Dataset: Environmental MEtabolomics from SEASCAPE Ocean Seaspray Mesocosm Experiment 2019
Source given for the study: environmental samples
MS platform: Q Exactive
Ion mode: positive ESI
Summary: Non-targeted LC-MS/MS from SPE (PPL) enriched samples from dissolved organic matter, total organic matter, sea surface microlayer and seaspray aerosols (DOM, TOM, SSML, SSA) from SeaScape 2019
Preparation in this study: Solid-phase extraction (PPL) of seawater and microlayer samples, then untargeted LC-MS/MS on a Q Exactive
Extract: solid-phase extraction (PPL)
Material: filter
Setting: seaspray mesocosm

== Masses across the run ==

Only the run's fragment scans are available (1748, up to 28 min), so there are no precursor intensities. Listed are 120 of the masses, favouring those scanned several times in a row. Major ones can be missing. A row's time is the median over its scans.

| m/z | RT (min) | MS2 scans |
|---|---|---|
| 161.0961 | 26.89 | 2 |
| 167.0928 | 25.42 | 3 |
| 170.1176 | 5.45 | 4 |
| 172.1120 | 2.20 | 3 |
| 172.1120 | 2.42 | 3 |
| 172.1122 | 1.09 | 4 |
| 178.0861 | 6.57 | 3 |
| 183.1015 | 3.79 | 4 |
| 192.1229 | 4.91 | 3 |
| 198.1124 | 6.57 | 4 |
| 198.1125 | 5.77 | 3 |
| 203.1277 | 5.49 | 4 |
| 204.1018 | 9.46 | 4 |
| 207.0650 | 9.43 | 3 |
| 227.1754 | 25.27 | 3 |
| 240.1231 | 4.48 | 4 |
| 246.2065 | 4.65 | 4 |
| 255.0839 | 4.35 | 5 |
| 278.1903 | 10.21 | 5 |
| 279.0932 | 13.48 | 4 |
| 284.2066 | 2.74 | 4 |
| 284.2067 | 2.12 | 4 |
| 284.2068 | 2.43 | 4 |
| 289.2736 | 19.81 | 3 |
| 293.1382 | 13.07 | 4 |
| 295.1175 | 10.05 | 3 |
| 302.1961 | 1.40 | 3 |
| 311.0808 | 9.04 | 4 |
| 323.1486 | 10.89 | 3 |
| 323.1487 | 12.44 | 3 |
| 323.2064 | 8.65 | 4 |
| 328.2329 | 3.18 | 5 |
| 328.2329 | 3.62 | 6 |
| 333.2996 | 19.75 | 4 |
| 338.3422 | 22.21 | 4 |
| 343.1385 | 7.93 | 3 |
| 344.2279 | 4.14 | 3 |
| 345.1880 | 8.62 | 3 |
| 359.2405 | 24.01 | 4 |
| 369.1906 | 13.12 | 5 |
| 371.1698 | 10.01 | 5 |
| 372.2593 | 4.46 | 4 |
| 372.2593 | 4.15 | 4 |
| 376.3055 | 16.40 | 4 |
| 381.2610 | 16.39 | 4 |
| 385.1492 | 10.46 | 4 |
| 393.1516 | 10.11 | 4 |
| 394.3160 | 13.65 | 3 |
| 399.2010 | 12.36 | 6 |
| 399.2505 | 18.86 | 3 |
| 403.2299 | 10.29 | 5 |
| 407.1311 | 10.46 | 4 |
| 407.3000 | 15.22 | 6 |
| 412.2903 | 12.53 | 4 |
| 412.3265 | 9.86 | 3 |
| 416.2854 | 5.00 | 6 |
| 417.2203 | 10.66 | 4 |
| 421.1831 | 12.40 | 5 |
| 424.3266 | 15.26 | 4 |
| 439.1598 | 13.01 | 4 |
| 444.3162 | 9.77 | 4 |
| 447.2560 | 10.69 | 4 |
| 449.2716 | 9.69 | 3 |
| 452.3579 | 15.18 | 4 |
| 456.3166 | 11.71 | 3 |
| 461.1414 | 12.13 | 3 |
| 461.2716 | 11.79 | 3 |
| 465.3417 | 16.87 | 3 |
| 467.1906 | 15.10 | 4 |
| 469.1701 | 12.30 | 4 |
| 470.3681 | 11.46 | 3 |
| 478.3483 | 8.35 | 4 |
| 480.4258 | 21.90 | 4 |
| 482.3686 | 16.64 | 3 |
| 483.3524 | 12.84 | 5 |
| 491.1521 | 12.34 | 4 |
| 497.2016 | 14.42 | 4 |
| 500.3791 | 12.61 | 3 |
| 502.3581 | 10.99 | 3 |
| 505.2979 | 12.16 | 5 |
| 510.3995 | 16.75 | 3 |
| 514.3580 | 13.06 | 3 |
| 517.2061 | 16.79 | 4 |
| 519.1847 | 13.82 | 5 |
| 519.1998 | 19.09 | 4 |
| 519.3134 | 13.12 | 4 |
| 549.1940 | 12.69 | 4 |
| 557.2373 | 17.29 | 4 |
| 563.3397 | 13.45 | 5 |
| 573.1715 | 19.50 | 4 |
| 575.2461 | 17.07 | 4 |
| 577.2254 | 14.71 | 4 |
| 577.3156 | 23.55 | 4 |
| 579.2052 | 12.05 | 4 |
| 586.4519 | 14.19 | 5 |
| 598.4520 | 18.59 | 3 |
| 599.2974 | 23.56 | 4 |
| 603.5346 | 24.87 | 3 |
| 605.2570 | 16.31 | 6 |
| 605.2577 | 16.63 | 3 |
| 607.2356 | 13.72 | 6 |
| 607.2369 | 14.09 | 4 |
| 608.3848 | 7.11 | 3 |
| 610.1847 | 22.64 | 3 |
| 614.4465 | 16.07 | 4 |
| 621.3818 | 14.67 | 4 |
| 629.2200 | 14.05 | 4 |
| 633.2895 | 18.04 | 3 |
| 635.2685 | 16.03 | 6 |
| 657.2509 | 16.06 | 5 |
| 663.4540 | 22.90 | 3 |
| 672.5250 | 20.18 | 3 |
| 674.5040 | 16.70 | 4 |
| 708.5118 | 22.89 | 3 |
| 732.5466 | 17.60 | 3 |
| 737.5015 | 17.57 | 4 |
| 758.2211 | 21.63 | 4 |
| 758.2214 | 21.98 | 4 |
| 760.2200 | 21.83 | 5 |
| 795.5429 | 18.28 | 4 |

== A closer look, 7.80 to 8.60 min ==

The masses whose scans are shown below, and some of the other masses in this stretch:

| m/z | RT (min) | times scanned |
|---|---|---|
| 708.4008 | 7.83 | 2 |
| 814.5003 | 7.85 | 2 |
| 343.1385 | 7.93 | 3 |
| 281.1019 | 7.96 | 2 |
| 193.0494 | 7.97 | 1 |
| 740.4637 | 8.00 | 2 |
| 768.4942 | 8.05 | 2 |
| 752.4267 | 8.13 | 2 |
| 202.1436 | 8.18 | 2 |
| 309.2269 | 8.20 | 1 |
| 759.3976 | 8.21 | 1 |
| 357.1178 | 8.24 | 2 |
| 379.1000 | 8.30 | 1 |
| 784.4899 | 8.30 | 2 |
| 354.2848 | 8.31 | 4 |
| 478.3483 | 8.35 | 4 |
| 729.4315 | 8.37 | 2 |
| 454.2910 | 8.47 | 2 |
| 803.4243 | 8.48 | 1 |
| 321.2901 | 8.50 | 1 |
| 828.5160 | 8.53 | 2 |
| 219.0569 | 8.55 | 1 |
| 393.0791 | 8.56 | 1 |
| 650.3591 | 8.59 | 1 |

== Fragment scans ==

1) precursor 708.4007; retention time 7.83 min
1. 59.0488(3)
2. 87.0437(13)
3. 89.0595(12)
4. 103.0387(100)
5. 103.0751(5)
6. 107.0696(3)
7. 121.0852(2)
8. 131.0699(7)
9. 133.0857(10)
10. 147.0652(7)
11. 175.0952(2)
Ion C30H62NO17+, likely [M+NH4]+ of C30H58O17; structure open. Estimated probability 0.93. Class: Carboxylic acids and derivatives.
Possible structures for C30H58O17 [M+NH4]+ (probability): COC(=O)CCOCCOCCOCCOCCOCCOCCOCCOCCOCCOCCOCCOCCOCC(=O)O (0.30); COC(=O)COCCOCCOCCOCCOCCOCCOCCOCCOCCOCCOCCOCCOCC(=O)OC (0.09); CC(=O)OCCOCCOCCOCCOCCOCCOCCOCCOCCOCCOCCOCCOCCOCC(=O)O (in silico) (0.06); none of these (0.55)
Annotated peaks: 87.0437: C4H7O2+; 89.0595: C4H9O2+; 103.0387: C4H7O3+; 103.0751: C5H11O2+; 131.0699: C6H11O3+; 133.0857: C6H13O3+; 147.0652: C6H11O4+

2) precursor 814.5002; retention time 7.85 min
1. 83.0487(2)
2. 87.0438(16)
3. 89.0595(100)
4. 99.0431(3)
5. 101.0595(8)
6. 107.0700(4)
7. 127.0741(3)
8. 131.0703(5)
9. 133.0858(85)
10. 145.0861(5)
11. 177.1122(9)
Ion C35H76NO19+, likely [M+NH4]+ of C35H72O19; structure open. Estimated probability 0.90.
Possible structures for C35H72O19 [M+NH4]+ (probability): OCCOCCOCCOCCOCCOCCOCCOCCOCCOCCOCCOCCOCCOCCOCCOCCOCC(O)CO (in silico) (0.08); OCCOCCOCCOCCOCC(COCCOCCOCCO)(COCCOCCOCCOCCO)COCCOCCOCCOCCO (0.05); none of these (0.87)
Annotated peaks: 87.0438: C4H7O2+; 89.0595: C4H9O2+; 101.0595: C5H9O2+; 107.0700: C4H11O3+; 131.0703: C6H11O3+; 133.0858: C6H13O3+; 145.0861: C7H13O3+; 177.1122: C8H17O4+

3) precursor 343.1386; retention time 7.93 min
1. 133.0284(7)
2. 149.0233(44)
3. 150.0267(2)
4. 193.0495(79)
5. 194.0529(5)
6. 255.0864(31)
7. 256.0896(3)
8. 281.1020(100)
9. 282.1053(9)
Ion C16H23O8+, likely [M+H]+ of C16H22O8; structure open. Estimated probability 1.00. Class: Benzene and substituted derivatives.
Possible structures for C16H22O8 [M+H]+ (probability): bis[2-(2-hydroxyethoxy)ethyl] benzene-1,3-dicarboxylate, O=C(OCCOCCO)c1cccc(C(=O)OCCOCCO)c1 (0.11); bis[2-(2-hydroxyethoxy)ethyl] benzene-1,4-dicarboxylate, O=C(OCCOCCO)c1ccc(C(=O)OCCOCCO)cc1 (0.10); none of these (0.79)
Annotated peaks: 133.0284: C8H5O2+; 149.0233: C8H5O3+ loss of C8H18O5; 193.0495: C10H9O4+ loss of C6H14O4; 255.0864: C12H15O6+ loss of C4H8O2; 281.1020: C14H17O6+ loss of C2H6O2

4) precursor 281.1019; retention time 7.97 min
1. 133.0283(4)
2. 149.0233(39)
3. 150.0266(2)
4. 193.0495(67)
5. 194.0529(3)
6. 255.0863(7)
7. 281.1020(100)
Best ion formula, uncertain: C14H17O6+. Estimated probability 0.64.
Annotated peaks: 133.0283: C8H5O2+ loss of C6H12O4; 149.0233: C8H5O3+ loss of C6H12O3; 193.0495: C10H9O4+ loss of C4H8O2; 255.0863: C12H15O6+ loss of C2H2; 281.1020: C14H17O6+ (precursor)

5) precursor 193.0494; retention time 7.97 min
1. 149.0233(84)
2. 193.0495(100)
Ion formula C10H9O4+; adduct and structure open. A better scan would help confirm this. Estimated probability 0.98.
Possible structures (probability): 3,6-dioxabicyclo[6.2.2]dodeca-1(10),8,11-triene-2,7-dione, O=C1OCCOC(=O)c2ccc1cc2 as [M+H]+ (0.24); 4-[(2-hydroxyethoxy)carbonyl]benzoic acid, O=C(O)c1ccc(C(=O)OCCO)cc1 as [M+H-H2O]+ (0.06); 3,6-dioxabicyclo[6.3.1]dodeca-1(12),8,10-triene-2,7-dione, O=C1OCCOC(=O)c2cccc1c2 as [M+H]+ (0.04); none of these (0.66)
Annotated peaks: 149.0233: C8H5O3+ loss of C2H4O; 193.0495: C10H9O4+ (precursor)

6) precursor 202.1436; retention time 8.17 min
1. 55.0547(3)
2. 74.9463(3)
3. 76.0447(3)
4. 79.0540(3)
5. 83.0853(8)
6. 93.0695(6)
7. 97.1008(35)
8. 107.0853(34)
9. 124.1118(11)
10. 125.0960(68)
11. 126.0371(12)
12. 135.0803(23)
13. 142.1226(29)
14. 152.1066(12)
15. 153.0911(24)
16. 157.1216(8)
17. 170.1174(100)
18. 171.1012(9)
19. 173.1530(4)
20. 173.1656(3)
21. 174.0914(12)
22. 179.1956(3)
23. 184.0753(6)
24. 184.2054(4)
Ion C10H20NO3+, likely [M+H]+ of C10H19NO3; structure open. Estimated probability 0.98. Class: Fatty Acyls.
Possible structures for C10H19NO3 [M+H]+ (probability): methyl 9-amino-9-oxononanoate, COC(=O)CCCCCCCC(N)=O (0.42); 10-amino-10-oxodecanoic acid, NC(=O)CCCCCCCCC(=O)O (0.03); 8-amino-3,6-dimethyl-8-oxooctanoic acid, CC(CCC(C)CC(=O)O)CC(N)=O (0.03); none of these (0.52)
Annotated peaks: 83.0853: C6H11+ loss of C4H9NO3; 93.0695: C7H9+; 97.1008: C7H13+ loss of C3H7NO3; 107.0853: C8H11+; 124.1118: C8H14N+ loss of C2H6O3; 125.0960: C8H13O+ loss of C2H7NO2; 135.0803: C9H11O+; 142.1226: C8H16NO+ loss of C2H4O2; 152.1066: C9H14NO+; 153.0911: C9H13O2+; 157.1216: C9H17O2+ loss of CH3NO; 170.1174: C9H16NO2+ loss of CH4O; 171.1012: C9H15O3+ loss of CH5N

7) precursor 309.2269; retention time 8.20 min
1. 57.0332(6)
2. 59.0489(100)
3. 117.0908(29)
Ion C15H33O6+, likely [M+H]+ of C15H32O6; structure open. Estimated probability 1.00. Class: Organooxygen compounds.
Possible structures for C15H32O6 [M+H]+ (probability): PPG (5), CC(O)COC(C)COC(C)COC(C)COC(C)CO (0.28); CC(O)COCC(C)OC(C)COCC(C)OC(C)CO (0.08); CC(O)COC(C)COCC(C)OCC(C)OCC(C)O (0.04); OCCCOCCCOCCCOCCCOCCCO (0.03); none of these (0.57)
Annotated peaks: 57.0332: C3H5O+; 59.0489: C3H7O+; 117.0908: C6H13O2+ loss of C9H20O4

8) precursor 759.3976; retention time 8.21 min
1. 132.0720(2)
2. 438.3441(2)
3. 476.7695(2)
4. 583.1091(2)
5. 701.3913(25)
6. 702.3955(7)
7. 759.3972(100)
Best ion formula, uncertain: C45H56N2NaO7+. Estimated probability 0.57.
Annotated peaks: 701.3913: C43H54N2NaO5+ loss of C2H2O2; 759.3972: C45H56N2NaO7+ (precursor)

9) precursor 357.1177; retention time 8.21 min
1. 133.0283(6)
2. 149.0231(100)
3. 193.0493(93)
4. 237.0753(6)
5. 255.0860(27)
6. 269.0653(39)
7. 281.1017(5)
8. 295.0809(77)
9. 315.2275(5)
Ion C16H21O9+, likely [M+H]+ of C16H20O9; structure open. Estimated probability 0.98. Class: Benzene and substituted derivatives.
Annotated peaks: 133.0283: C8H5O2+; 149.0231: C8H5O3+; 193.0493: C10H9O4+ loss of C6H12O5; 237.0753: C12H13O5+ loss of C4H8O4; 255.0860: C12H15O6+ loss of C4H6O3; 269.0653: C12H13O7+ loss of C4H8O2; 281.1017: C14H17O6+ loss of C2H4O3; 295.0809: C14H15O7+ loss of C2H6O2

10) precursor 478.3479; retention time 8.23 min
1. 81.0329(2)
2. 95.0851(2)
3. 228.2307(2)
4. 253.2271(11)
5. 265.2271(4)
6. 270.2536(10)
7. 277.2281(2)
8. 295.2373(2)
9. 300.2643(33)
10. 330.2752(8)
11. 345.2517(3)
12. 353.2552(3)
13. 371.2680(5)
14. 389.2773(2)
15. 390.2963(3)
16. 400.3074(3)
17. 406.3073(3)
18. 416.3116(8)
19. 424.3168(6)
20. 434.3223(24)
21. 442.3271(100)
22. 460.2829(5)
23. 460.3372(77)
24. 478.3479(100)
Candidate ion formulas, none certain: C23H48N3O7+ 0.27. Mass differences fit H2O to 460.3372, 2 H2O to 442.3271.

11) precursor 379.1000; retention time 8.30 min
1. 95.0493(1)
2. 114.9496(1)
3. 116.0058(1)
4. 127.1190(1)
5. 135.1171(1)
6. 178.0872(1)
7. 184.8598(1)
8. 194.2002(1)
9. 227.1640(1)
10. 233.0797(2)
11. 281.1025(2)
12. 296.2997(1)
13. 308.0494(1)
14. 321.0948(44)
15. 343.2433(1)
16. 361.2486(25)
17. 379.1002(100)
Elutes with scan 9, and together they fit one molecule, C16H20O9, as [M+H]+ there and [M+Na]+ here. So this ion is probably C16H20NaO9+.
Annotated peaks: 233.0797: C13H13O4+ loss of C3H7NaO5; 281.1025: C14H17O6+ loss of C2H3NaO3; 321.0948: C14H18NaO7+ loss of C2H2O2; 379.1002: C16H20NaO9+ (precursor)

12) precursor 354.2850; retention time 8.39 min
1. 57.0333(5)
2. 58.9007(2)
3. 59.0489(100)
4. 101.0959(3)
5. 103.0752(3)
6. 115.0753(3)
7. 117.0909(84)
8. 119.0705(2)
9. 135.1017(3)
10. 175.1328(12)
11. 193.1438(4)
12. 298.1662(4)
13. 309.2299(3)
Ion C17H40NO6+, likely [M+NH4]+ of C17H36O6; structure open. Estimated probability 0.95. Class: Organooxygen compounds.
Possible structures for C17H36O6 [M+NH4]+ (probability): CCOCC(C)OCC(C)OCC(C)OCC(C)OCC(C)O (0.46); CCOC(C)COC(C)COC(C)COC(C)COC(C)CO (0.29); none of these (0.25)
Annotated peaks: 57.0333: C3H5O+; 59.0489: C3H7O+; 117.0909: C6H13O2+; 175.1328: C9H19O3+

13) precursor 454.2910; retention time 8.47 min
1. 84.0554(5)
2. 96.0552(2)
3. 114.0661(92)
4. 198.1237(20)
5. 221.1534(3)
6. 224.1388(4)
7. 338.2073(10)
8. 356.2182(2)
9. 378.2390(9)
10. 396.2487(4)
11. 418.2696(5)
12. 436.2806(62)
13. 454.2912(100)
Ion C23H40N3O6+, likely [M+H]+ of C23H39N3O6; structure open. Estimated probability 0.77.
Annotated peaks: 84.0554: C3H6N3+; 114.0661: C4H8N3O+; 198.1237: C9H16N3O2+; 224.1388: C11H18N3O2+; 338.2073: C17H28N3O4+ loss of C6H12O2; 378.2390: C20H32N3O4+ loss of C3H8O2; 396.2487: C20H34N3O5+ loss of C3H6O; 418.2696: C23H36N3O4+ loss of 2 H2O; 436.2806: C23H38N3O5+ loss of H2O; 454.2912: C23H40N3O6+ (precursor)

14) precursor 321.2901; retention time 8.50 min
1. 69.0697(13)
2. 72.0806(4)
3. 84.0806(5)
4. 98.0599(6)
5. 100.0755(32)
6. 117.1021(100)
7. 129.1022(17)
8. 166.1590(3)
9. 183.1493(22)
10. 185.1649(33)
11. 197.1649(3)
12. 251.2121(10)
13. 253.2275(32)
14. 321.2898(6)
Best ion formula, uncertain: C20H37N2O+. Estimated probability 0.84.
Annotated peaks: 69.0697: C5H9+; 84.0806: C5H10N+; 98.0599: C5H8NO+; 100.0755: C5H10NO+; 117.1021: C5H13N2O+; 129.1022: C6H13N2O+ loss of C14H24; 183.1493: C10H19N2O+ loss of C10H18; 185.1649: C10H21N2O+ loss of C10H16; 251.2121: C15H27N2O+ loss of C5H10; 253.2275: C15H29N2O+ loss of C5H8; 321.2898: C20H37N2O+ (precursor)

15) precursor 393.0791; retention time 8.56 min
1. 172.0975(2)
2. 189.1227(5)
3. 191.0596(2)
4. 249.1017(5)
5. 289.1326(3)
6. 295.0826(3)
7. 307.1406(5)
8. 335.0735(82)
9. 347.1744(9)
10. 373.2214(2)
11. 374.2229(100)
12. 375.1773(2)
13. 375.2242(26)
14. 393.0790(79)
Best ion formula, uncertain: C16H18NaO10+. This ion alone may not settle the call.

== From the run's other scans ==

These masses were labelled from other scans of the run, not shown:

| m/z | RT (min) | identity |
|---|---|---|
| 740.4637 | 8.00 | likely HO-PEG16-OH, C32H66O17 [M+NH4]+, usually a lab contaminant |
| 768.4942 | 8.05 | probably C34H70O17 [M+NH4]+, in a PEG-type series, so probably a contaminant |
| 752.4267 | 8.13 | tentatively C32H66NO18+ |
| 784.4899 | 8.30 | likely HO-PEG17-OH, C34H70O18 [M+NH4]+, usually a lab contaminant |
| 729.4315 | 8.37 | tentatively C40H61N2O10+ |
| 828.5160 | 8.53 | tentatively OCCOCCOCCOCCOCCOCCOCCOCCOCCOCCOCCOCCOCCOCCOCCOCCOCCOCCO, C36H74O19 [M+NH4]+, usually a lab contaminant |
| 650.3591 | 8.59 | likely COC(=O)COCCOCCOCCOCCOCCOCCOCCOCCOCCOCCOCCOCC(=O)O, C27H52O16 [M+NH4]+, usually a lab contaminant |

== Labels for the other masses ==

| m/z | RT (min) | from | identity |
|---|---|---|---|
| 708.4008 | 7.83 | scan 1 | probably C30H58O17 [M+NH4]+ |
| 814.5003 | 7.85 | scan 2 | probably C35H72O19 [M+NH4]+ |
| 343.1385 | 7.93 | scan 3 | probably C16H22O8 [M+H]+ |
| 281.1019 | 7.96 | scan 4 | tentatively C14H17O6+ |
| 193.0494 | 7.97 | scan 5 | probably C10H9O4+ |
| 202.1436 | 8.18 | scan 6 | probably C10H19NO3 [M+H]+ |
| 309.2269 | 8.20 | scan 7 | probably C15H32O6 [M+H]+ |
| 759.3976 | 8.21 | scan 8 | tentatively C45H56N2NaO7+ |
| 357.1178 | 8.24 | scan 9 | probably C16H20O9 [M+H]+ |
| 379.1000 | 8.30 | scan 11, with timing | probably [M+Na]+ of the molecule that gives 357.1178 (C16H20O9) |
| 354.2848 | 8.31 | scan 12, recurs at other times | probably C17H36O6 [M+NH4]+ (perhaps background, or a peak's tail) |
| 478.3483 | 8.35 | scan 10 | unassigned |
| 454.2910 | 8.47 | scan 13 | probably C23H39N3O6 [M+H]+ |
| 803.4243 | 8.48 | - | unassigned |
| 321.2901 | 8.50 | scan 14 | tentatively C20H37N2O+ |
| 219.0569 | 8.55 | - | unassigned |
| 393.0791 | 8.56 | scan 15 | tentatively C16H18NaO10+ |

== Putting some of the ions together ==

- At 8.24 min, 2 masses probably come from one molecule, C16H20O9: 357.1178 [M+H]+ and 379.1000 [M+Na]+.